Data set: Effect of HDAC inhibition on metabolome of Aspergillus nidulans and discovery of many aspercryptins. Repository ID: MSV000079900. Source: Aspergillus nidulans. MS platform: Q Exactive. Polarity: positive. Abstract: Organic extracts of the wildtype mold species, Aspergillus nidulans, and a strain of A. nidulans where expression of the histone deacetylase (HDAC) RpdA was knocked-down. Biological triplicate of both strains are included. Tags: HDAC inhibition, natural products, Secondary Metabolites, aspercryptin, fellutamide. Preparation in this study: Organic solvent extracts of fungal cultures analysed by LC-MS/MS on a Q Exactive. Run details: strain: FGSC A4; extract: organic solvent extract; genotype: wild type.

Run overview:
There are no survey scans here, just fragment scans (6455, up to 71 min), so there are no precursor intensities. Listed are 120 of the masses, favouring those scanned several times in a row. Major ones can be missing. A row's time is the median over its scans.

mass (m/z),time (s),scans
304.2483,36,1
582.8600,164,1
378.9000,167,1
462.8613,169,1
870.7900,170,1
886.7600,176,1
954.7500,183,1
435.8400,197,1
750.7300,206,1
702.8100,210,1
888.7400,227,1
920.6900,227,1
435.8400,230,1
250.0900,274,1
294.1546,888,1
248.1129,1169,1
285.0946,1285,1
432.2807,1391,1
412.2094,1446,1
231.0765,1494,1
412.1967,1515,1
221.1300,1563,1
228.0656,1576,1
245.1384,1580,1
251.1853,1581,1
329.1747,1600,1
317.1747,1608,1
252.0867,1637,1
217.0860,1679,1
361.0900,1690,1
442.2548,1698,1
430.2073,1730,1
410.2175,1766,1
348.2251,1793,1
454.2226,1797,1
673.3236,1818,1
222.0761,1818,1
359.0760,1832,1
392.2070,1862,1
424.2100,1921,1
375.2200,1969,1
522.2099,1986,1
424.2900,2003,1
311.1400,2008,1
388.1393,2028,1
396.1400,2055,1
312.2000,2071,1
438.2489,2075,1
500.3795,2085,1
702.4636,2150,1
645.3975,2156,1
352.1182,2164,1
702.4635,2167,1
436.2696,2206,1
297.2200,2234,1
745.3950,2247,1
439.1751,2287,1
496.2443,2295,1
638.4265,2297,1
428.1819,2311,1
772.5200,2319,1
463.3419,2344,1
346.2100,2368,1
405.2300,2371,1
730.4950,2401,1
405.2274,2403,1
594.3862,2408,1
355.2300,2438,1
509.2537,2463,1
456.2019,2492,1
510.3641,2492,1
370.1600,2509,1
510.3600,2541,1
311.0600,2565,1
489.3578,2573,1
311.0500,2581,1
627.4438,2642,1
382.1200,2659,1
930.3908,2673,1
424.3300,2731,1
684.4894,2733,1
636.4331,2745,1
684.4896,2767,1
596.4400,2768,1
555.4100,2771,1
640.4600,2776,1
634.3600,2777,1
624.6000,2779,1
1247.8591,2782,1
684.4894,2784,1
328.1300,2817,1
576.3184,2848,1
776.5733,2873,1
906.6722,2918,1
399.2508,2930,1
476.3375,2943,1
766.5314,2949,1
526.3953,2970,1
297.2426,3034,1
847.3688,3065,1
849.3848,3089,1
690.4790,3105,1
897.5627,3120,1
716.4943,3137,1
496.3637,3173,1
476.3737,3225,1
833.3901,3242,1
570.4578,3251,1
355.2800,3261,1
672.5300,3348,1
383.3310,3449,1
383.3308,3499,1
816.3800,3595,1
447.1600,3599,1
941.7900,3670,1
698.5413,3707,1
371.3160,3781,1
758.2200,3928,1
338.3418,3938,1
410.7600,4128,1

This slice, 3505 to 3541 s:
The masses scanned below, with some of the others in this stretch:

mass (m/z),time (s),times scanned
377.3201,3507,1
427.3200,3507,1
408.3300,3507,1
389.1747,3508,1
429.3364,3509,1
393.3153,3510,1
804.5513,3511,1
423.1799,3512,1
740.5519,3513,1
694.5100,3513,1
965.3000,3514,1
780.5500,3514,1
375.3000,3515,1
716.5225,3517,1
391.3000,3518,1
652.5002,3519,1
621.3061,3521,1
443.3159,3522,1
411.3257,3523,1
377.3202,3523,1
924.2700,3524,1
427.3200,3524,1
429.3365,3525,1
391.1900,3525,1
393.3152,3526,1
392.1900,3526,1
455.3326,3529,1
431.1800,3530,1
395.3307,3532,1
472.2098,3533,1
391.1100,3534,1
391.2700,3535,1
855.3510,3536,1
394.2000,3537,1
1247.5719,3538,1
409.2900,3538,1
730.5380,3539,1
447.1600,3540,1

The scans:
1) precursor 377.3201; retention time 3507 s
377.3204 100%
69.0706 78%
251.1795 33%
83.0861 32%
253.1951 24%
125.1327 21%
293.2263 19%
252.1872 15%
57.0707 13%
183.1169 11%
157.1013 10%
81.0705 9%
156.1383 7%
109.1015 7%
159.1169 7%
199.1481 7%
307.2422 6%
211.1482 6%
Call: The ion is C28H41+. Confidence 1.00.
Assigned peaks: 377.3204 precursor | 307.2422 C23H31+ (C5H10 lost) | 293.2263 C22H29+ (C6H12 lost) | 253.1951 C19H25+ | 252.1872 C19H24+• | 251.1795 C19H23+ | 211.1482 C16H19+ | 199.1481 C15H19+ | 183.1169 C14H15+ | 159.1169 C12H15+ | 157.1013 C12H13+ | 125.1327 C9H17+ | 109.1015 C8H13+ | 83.0861 C6H11+ | 81.0705 C6H9+ | 69.0706 C5H9+ | 57.0707 C4H9+

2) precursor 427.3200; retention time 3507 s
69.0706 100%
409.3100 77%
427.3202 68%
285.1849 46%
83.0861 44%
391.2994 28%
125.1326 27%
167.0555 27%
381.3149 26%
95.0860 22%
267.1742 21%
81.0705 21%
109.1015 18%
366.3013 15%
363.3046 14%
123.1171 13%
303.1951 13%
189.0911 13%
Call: The ion is C28H43O3+. Confidence 1.00. Class: Steroids and steroid derivatives.
Assigned peaks: 427.3202 precursor | 409.3100 C28H41O2+ (H2O lost) | 391.2994 C28H39O+ (2 H2O lost) | 381.3149 C27H41O+ (CH2O2 lost) | 363.3046 C27H39+ (CH2O2 + H2O lost) | 303.1951 C19H27O3+ | 285.1849 C19H25O2+ | 267.1742 C19H23O+ | 189.0911 C12H13O2+ | 125.1326 C9H17+ | 123.1171 C9H15+ | 109.1015 C8H13+ | 95.0860 C7H11+ | 83.0861 C6H11+ | 81.0705 C6H9+ | 69.0706 C5H9+

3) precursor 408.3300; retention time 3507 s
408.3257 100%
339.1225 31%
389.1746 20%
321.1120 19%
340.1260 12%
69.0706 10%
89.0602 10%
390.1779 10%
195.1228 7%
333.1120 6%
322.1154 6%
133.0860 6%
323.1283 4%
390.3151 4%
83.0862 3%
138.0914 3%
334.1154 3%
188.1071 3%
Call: By mass alone: 89.0602 C4H9O2+, 83.0862 C6H11+, 69.0706 C5H9+. Possible markers: 89.0602 (polyethylene glycol unit). Formula: undetermined. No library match.

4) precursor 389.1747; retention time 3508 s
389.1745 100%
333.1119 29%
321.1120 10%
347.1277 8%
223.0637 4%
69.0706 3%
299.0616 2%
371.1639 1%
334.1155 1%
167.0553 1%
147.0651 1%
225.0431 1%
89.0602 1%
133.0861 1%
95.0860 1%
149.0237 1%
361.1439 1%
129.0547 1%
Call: Best ion formula, uncertain: C25H25O4+. Confidence 0.67.
Assigned peaks: 389.1745 precursor | 371.1639 C25H23O3+ (H2O lost) | 347.1277 C22H19O4+ (C3H6 lost) | 333.1119 C21H17O4+ (C4H8 lost) | 321.1120 C20H17O4+ (C5H8 lost) | 147.0651 C6H11O4+ | 69.0706 C5H9+

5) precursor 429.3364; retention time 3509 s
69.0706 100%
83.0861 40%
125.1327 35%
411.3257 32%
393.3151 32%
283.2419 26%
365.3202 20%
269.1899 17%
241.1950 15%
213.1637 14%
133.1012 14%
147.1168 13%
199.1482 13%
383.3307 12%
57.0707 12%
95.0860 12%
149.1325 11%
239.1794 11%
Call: The ion is C28H45O3+. Confidence 1.00.
Assigned peaks: 411.3257 C28H43O2+ (H2O lost) | 393.3151 C28H41O+ (2 H2O lost) | 383.3307 C27H43O+ (CH2O2 lost) | 365.3202 C27H41+ (CH2O2 + H2O lost) | 283.2419 C21H31+ | 269.1899 C19H25O+ | 241.1950 C18H25+ | 239.1794 C18H23+ | 213.1637 C16H21+ | 199.1482 C15H19+ | 149.1325 C11H17+ | 147.1168 C11H15+ | 133.1012 C10H13+ | 125.1327 C9H17+ | 95.0860 C7H11+ | 83.0861 C6H11+ | 69.0706 C5H9+ | 57.0707 C4H9+

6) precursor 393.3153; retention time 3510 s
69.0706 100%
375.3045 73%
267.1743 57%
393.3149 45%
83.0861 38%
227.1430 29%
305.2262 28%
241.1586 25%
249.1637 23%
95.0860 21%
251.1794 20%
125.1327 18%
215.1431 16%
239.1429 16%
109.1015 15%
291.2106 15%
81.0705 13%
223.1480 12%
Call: The ion is C28H41O+. Confidence 0.96. Class: Steroids and steroid derivatives.
Assigned peaks: 393.3149 precursor | 375.3045 C28H39+ (H2O lost) | 305.2262 C23H29+ (C5H12O lost) | 291.2106 C22H27+ | 267.1743 C19H23O+ | 251.1794 C19H23+ | 249.1637 C19H21+ | 241.1586 C17H21O+ | 239.1429 C17H19O+ | 227.1430 C16H19O+ | 223.1480 C17H19+ | 215.1431 C15H19O+ | 125.1327 C9H17+ | 109.1015 C8H13+ | 95.0860 C7H11+ | 83.0861 C6H11+ | 81.0705 C6H9+ | 69.0706 C5H9+

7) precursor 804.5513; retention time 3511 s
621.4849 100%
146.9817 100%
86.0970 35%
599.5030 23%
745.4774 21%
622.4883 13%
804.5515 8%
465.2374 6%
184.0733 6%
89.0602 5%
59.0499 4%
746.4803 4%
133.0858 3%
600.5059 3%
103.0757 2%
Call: Ion C44H80NNaO8P+, likely [M+Na]+ of C44H80NO8P; structure open. Confidence 0.91. Class: Glycerophospholipids.
Assigned peaks: 804.5515 precursor | 745.4774 C41H71NaO8P+ (C3H9N lost) | 146.9817 C2H5NaO4P+ | 86.0970 C5H12N+

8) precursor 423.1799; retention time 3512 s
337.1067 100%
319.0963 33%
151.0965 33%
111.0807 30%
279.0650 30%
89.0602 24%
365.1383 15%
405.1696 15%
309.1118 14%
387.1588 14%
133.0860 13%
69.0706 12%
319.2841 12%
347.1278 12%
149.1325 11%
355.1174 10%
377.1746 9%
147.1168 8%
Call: Ion C25H27O6+, likely [M+H]+ of C25H26O6; structure open. Confidence 0.97.
Possible structures for C25H26O6 [M+H]+ (probability): tajixanthone, C=C(C)C1COc2c(C)cc3oc4c(CC5OC5(C)C)ccc(O)c4c(=O)c3c2C1O, p=0.07 | ruguloxanthone C, C=C(C)C(O)Cc1ccc(O)c2c(=O)c3c4c(c(C)cc3oc12)OCC(C(=C)C)C4O, p=0.04 | none of these, p=0.89
Assigned peaks: 405.1696 C25H25O5+ (H2O lost) | 387.1588 C25H23O4+ (2 H2O lost) | 377.1746 C24H25O4+ (CH2O2 lost) | 365.1383 C22H21O5+ (C3H6O lost) | 355.1174 C20H19O6+ (C5H8 lost) | 347.1278 C22H19O4+ (C3H8O2 lost) | 337.1067 C20H17O5+ (C5H10O lost) | 319.0963 C20H15O4+ | 309.1118 C19H17O4+ | 279.0650 C17H11O4+ | 151.0965 C6H15O4+ | 149.1325 C11H17+ | 147.1168 C11H15+ | 111.0807 C7H11O+ | 69.0706 C5H9+

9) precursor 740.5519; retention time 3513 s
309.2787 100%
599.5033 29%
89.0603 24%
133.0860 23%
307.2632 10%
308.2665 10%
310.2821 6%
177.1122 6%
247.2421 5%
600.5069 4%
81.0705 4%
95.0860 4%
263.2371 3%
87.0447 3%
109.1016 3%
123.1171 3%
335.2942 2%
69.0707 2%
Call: Ion C38H78NO12+, likely [M+NH4]+ of C38H74O12; structure open. Confidence 0.95. Class: Fatty Acyls.
Possible structures for C38H74O12 [M+NH4]+ (probability): CCCCCCCCC=CCCCCCCCC(=O)OCCOCCOCCOCCOCCOCCOCCOCCOCCOCCO (in silico), p=0.22 | none of these, p=0.78
Assigned peaks: 309.2787 C20H37O2+ | 307.2632 C20H35O2+ | 247.2421 C18H31+ | 177.1122 C8H17O4+ | 133.0860 C6H13O3+ | 89.0603 C4H9O2+

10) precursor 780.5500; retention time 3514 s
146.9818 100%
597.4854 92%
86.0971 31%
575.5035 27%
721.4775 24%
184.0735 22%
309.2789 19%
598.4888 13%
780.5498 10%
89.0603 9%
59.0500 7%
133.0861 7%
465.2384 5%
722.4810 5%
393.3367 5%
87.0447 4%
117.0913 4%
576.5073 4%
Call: Ion C42H80NNaO8P+, likely [M+Na]+ of C42H80NO8P; structure open. Confidence 0.95.
Assigned peaks: 780.5498 precursor | 721.4775 C39H71NaO8P+ (C3H9N lost) | 465.2384 C23H39NaO6P+ | 309.2789 C20H37O2+ | 146.9818 C2H5NaO4P+ | 87.0447 C4H7O2+ | 86.0971 C5H12N+ | 59.0500 C3H7O+

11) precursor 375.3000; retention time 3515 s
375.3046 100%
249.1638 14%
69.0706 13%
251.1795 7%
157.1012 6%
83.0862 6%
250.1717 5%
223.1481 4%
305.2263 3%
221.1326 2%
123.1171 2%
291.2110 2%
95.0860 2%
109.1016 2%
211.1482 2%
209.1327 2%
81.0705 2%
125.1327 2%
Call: By mass alone: 157.1012 C12H13+, 125.1327 C9H17+, 123.1171 C9H15+, 109.1016 C8H13+, 95.0860 C7H11+, 83.0862 C6H11+, 81.0705 C6H9+, 69.0706 C5H9+. Tentative formulas, best first: C23H39N2O2+, score 0.11. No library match.

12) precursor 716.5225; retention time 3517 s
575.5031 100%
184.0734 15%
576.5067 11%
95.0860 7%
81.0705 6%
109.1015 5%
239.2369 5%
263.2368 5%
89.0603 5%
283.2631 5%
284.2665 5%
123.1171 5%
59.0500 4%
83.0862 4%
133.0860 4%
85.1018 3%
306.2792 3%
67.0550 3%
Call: The ion is C39H75NO8P+. Confidence 1.00.
Assigned peaks: 575.5031 C37H67O4+ | 283.2631 C18H35O2+ | 263.2368 C18H31O+ | 239.2369 C16H31O+ | 184.0734 C5H15NO4P+ | 123.1171 C9H15+ | 109.1015 C8H13+ | 95.0860 C7H11+ | 81.0705 C6H9+ | 59.0500 C3H7O+

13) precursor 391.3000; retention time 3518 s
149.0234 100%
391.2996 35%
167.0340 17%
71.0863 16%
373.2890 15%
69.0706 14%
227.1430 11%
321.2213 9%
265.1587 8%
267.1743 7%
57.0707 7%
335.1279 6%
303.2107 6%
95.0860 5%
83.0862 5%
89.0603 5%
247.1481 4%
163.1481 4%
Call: Best ion formula, uncertain: C28H39O+. This ion alone may not settle the call. Much of the strong signal is not assigned to this ion.

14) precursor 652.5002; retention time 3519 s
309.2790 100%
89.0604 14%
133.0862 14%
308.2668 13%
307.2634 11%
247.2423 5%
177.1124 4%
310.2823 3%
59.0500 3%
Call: [M+NH4]+ of C34H66O10; a weak lead is CCCCCCCCC=CCCCCCCCC(=O)OCCOCCOCCOCCOCCOCCOCCOCCO or something close to it. Confidence 0.56. Class: Fatty Acyls.
Assigned peaks: 309.2790 C20H37O2+ | 307.2634 C20H35O2+ | 247.2423 C18H31+

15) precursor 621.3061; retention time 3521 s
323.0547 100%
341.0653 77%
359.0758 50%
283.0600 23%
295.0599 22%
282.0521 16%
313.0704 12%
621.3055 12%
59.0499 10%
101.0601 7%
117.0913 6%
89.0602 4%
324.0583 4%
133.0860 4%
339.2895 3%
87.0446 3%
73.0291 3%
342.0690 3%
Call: Tentative formulas, best first: C36H45O9+, score 0.70. The first would be C36H44O9 as [M+H]+. Assuming C36H45O9+: fragment formulas: 359.0758 C18H15O8+, 341.0653 C18H13O7+, 323.0547 C18H11O6+, 313.0704 C17H13O6+, 295.0599 C17H11O5+, 283.0600 C16H11O5+, 117.0913 C6H13O2+, 101.0601 C5H9O2+, 59.0499 C3H7O+. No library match.

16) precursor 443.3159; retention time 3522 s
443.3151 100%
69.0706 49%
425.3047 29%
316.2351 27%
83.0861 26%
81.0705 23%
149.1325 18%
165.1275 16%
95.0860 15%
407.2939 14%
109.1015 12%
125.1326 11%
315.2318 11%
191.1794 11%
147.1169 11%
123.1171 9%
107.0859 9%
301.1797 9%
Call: The ion is C28H43O4+. Confidence 1.00.
Assigned peaks: 443.3151 precursor | 425.3047 C28H41O3+ (H2O lost) | 407.2939 C28H39O2+ (2 H2O lost) | 315.2318 C21H31O2+ | 301.1797 C19H25O3+ | 191.1794 C14H23+ | 165.1275 C11H17O+ | 149.1325 C11H17+ | 147.1169 C11H15+ | 125.1326 C9H17+ | 123.1171 C9H15+ | 109.1015 C8H13+ | 107.0859 C8H11+ | 95.0860 C7H11+ | 83.0861 C6H11+ | 81.0705 C6H9+ | 69.0706 C5H9+

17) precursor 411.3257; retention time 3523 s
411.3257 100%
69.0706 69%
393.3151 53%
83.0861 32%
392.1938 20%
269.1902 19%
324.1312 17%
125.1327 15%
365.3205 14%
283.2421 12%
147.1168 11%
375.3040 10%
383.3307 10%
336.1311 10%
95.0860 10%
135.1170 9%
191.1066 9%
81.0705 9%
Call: The ion is C28H43O2+. Confidence 0.99.
Assigned peaks: 411.3257 precursor | 393.3151 C28H41O+ (H2O lost) | 383.3307 C27H43O+ (CO lost) | 375.3040 C28H39+ (2 H2O lost) | 365.3205 C27H41+ (CH2O2 lost) | 283.2421 C21H31+ | 269.1902 C19H25O+ | 191.1066 C12H15O2+ | 147.1168 C11H15+ | 135.1170 C10H15+ | 125.1327 C9H17+ | 95.0860 C7H11+ | 83.0861 C6H11+ | 81.0705 C6H9+ | 69.0706 C5H9+

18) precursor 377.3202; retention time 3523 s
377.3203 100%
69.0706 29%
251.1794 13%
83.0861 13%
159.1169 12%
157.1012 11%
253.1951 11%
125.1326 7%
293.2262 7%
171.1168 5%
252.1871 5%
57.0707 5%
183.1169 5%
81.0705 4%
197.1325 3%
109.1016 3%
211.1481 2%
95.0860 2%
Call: The ion is C28H41+. Confidence 1.00.
Assigned peaks: 377.3203 precursor | 293.2262 C22H29+ (C6H12 lost) | 253.1951 C19H25+ | 252.1871 C19H24+• | 251.1794 C19H23+ | 211.1481 C16H19+ | 197.1325 C15H17+ | 183.1169 C14H15+ | 171.1168 C13H15+ | 159.1169 C12H15+ | 157.1012 C12H13+ | 125.1326 C9H17+ | 109.1016 C8H13+ | 95.0860 C7H11+ | 83.0861 C6H11+ | 81.0705 C6H9+ | 69.0706 C5H9+ | 57.0707 C4H9+

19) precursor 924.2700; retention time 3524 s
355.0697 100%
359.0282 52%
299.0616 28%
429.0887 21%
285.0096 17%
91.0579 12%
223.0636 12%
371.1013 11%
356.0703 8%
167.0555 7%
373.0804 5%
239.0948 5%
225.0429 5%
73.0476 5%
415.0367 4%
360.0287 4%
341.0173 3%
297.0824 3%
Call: Likely siloxane background ion. Confidence 0.95.

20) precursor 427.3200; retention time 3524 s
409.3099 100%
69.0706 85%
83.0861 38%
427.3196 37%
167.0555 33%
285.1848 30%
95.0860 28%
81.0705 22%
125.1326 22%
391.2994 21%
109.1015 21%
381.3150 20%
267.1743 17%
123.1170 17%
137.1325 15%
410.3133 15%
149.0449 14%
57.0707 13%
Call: The ion is C28H43O3+. Confidence 1.00.
Assigned peaks: 427.3196 precursor | 409.3099 C28H41O2+ (H2O lost) | 391.2994 C28H39O+ (2 H2O lost) | 381.3150 C27H41O+ (CH2O2 lost) | 285.1848 C19H25O2+ | 267.1743 C19H23O+ | 137.1325 C10H17+ | 125.1326 C9H17+ | 123.1170 C9H15+ | 109.1015 C8H13+ | 95.0860 C7H11+ | 83.0861 C6H11+ | 81.0705 C6H9+ | 69.0706 C5H9+ | 57.0707 C4H9+

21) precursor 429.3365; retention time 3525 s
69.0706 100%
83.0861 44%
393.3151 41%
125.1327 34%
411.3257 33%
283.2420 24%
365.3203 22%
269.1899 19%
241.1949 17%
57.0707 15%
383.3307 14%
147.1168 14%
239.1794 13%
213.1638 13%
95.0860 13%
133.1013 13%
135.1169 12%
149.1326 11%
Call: The ion is C28H45O3+. Confidence 1.00.
Assigned peaks: 411.3257 C28H43O2+ (H2O lost) | 393.3151 C28H41O+ (2 H2O lost) | 383.3307 C27H43O+ (CH2O2 lost) | 365.3203 C27H41+ (CH2O2 + H2O lost) | 283.2420 C21H31+ | 269.1899 C19H25O+ | 241.1949 C18H25+ | 239.1794 C18H23+ | 213.1638 C16H21+ | 149.1326 C11H17+ | 147.1168 C11H15+ | 135.1169 C10H15+ | 133.1013 C10H13+ | 125.1327 C9H17+ | 95.0860 C7H11+ | 83.0861 C6H11+ | 69.0706 C5H9+ | 57.0707 C4H9+

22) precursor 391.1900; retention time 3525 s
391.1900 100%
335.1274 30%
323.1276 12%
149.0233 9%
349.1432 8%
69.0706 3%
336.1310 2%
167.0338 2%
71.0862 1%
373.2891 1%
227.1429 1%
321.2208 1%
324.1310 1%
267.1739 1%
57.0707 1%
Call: Best ion formula, uncertain: C25H27O4+. Confidence 0.75.
Assigned peaks: 391.1900 precursor | 349.1432 C22H21O4+ (C3H6 lost) | 335.1274 C21H19O4+ (C4H8 lost) | 323.1276 C20H19O4+ (C5H8 lost) | 167.0338 C8H7O4+ | 149.0233 C8H5O3+ | 71.0862 C5H11+ | 69.0706 C5H9+

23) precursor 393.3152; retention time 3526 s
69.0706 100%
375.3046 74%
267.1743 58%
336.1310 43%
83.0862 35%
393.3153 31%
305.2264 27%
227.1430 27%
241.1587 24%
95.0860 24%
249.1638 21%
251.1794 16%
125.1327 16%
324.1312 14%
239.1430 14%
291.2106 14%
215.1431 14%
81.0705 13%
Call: The ion is C28H41O+. A better scan would help confirm this. Confidence 0.93.
Assigned peaks: 393.3153 precursor | 375.3046 C28H39+ (H2O lost) | 305.2264 C23H29+ (C5H12O lost) | 291.2106 C22H27+ | 267.1743 C19H23O+ | 251.1794 C19H23+ | 249.1638 C19H21+ | 241.1587 C17H21O+ | 239.1430 C17H19O+ | 227.1430 C16H19O+ | 215.1431 C15H19O+ | 125.1327 C9H17+ | 95.0860 C7H11+ | 83.0862 C6H11+ | 81.0705 C6H9+ | 69.0706 C5H9+

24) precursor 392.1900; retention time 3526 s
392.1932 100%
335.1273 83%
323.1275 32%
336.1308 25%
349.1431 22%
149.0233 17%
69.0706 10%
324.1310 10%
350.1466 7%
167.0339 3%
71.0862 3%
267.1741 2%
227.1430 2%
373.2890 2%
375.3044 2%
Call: Best ion formula, uncertain: C21H30NO4S+. This spectrum alone may not be enough to confirm it.

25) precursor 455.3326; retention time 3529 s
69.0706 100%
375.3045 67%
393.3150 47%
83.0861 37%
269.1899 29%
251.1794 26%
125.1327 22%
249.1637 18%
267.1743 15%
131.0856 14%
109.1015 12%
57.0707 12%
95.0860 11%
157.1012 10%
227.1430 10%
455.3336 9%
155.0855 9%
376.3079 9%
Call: By mass alone: 157.1012 C12H13+, 155.0855 C12H11+, 131.0856 C10H11+, 125.1327 C9H17+, 109.1015 C8H13+, 95.0860 C7H11+, 83.0861 C6H11+, 69.0706 C5H9+, 57.0707 C4H9+. Tentative formulas, best first: C33H43O+, score 0.40. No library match.

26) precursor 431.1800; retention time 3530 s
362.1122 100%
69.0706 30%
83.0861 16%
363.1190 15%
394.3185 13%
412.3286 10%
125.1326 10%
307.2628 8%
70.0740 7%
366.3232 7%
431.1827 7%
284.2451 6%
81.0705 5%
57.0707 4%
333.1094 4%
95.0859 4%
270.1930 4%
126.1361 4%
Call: Ion C25H28NaO5+, likely [M+Na]+ of C25H28O5; structure open. Confidence 0.90.
Possible structures for C25H28O5 [M+Na]+ (probability): Emericellin, CC(C)=CCOc1c(C)cc2oc3c(CC=C(C)C)ccc(O)c3c(=O)c2c1CO, p=0.09 | Tenellone D, CC(C)=CCOc1cc(C)cc(C(=O)c2c(CC=C(C)C)ccc(O)c2C=O)c1O, p=0.09 | Tenellone M, CC(C)=CCOc1cc(C)c2c(c1O)C(=O)c1c(CC=C(C)C)ccc(O)c1CO2, p=0.07 | Isoemericellin, CC(C)=CCOc1c(C)cc2oc3ccc(CC=C(C)C)c(O)c3c(=O)c2c1CO, p=0.07 | CC(C)=CCC12CC=C(C)COc3cccc(CO)c3C(O)=C(C(=O)C=C1C)C2=O, p=0.03 | none of these, p=0.65
Assigned peaks: 431.1827 precursor | 362.1122 C20H19NaO5+• | 333.1094 C19H18NaO4+ (C6H10O lost) | 125.1326 C9H17+ | 95.0859 C7H11+ | 83.0861 C6H11+ | 81.0705 C6H9+ | 69.0706 C5H9+ | 57.0707 C4H9+

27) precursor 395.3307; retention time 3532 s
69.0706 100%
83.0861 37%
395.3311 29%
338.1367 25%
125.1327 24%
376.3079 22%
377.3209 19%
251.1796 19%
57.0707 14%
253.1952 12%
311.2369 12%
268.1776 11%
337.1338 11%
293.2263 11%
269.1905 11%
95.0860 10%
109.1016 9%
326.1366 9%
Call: The ion is C28H43O+. Confidence 1.00. Class: Steroids and steroid derivatives.
Assigned peaks: 395.3311 precursor | 377.3209 C28H41+ (H2O lost) | 311.2369 C22H31O+ (C6H12 lost) | 293.2263 C22H29+ | 269.1905 C19H25O+ | 253.1952 C19H25+ | 251.1796 C19H23+ | 125.1327 C9H17+ | 109.1016 C8H13+ | 95.0860 C7H11+ | 83.0861 C6H11+ | 69.0706 C5H9+ | 57.0707 C4H9+

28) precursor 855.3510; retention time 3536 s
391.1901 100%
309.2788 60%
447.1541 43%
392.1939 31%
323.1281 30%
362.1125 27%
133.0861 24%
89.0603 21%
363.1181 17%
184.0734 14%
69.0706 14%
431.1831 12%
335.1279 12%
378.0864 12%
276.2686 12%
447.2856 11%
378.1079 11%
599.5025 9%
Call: By mass alone: 89.0603 C4H9O2+, 69.0706 C5H9+. Possible markers: 89.0603 (polyethylene glycol unit). Formula: undetermined. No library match.

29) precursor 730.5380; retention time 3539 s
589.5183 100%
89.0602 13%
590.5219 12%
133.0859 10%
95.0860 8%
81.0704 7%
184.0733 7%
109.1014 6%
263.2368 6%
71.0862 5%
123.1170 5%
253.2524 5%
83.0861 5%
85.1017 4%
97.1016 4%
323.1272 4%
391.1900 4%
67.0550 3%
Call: The ion is C40H77NO8P+. Confidence 1.00.
Assigned peaks: 589.5183 C38H69O4+ | 263.2368 C18H31O+ | 253.2524 C17H33O+ | 184.0733 C5H15NO4P+ | 123.1170 C9H15+ | 109.1014 C8H13+ | 97.1016 C7H13+ | 95.0860 C7H11+ | 85.1017 C6H13+ | 83.0861 C6H11+ | 81.0704 C6H9+ | 71.0862 C5H11+

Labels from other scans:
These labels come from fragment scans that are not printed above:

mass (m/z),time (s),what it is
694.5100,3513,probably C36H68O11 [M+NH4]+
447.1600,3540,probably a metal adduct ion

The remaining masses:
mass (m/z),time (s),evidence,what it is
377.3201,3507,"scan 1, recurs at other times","C28H41+ (perhaps background, or a peak's tail)"
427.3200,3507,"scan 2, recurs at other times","C28H43O3+ (perhaps background, or a peak's tail)"
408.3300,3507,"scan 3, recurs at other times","unknown (perhaps background, or a peak's tail)"
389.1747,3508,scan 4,tentatively C25H25O4+
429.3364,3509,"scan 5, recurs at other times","C28H45O3+ (perhaps background, or a peak's tail)"
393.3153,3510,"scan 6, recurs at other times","C28H41O+ (perhaps background, or a peak's tail)"
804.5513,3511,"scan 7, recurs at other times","probably C44H80NO8P [M+Na]+ (perhaps background, or a peak's tail)"
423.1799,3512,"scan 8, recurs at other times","probably C25H26O6 [M+H]+ (perhaps background, or a peak's tail)"
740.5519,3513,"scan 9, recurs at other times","probably C38H74O12 [M+NH4]+ (perhaps background, or a peak's tail)"
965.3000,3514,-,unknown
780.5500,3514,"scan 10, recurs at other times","probably C42H80NO8P [M+Na]+ (perhaps background, or a peak's tail)"
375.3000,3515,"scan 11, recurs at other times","unknown (perhaps background, or a peak's tail)"
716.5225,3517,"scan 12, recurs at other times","C39H75NO8P+ (perhaps background, or a peak's tail)"
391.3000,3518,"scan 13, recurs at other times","tentatively C28H39O+ (the spectrum may be mixed) (perhaps background, or a peak's tail)"
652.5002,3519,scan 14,"tentatively CCCCCCCCC=CCCCCCCCC(=O)OCCOCCOCCOCCOCCOCCOCCOCCO or an isomer, C34H66O10 [M+NH4]+, usually a lab contaminant"
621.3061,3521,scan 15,unknown
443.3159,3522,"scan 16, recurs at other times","C28H43O4+ (perhaps background, or a peak's tail)"
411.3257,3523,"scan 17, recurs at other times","C28H43O2+ (perhaps background, or a peak's tail)"
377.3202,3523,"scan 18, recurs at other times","C28H41+ (perhaps background, or a peak's tail)"
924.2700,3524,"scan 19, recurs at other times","probably a siloxane background ion (perhaps background, or a peak's tail)"
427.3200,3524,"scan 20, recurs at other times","C28H43O3+ (perhaps background, or a peak's tail)"
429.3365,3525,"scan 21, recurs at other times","C28H45O3+ (perhaps background, or a peak's tail)"
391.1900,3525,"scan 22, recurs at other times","tentatively C25H27O4+ (perhaps background, or a peak's tail)"
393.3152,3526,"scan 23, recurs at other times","probably C28H41O+ (perhaps background, or a peak's tail)"
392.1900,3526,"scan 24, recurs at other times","tentatively C21H30NO4S+ (perhaps background, or a peak's tail)"
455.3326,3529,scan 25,unknown
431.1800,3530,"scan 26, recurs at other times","probably C25H28O5 [M+Na]+ (perhaps background, or a peak's tail)"
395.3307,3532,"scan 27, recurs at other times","C28H43O+ (perhaps background, or a peak's tail)"
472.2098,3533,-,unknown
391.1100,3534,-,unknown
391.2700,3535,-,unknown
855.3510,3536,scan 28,unknown
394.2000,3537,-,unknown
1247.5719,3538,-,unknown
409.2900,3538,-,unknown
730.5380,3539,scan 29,C40H77NO8P+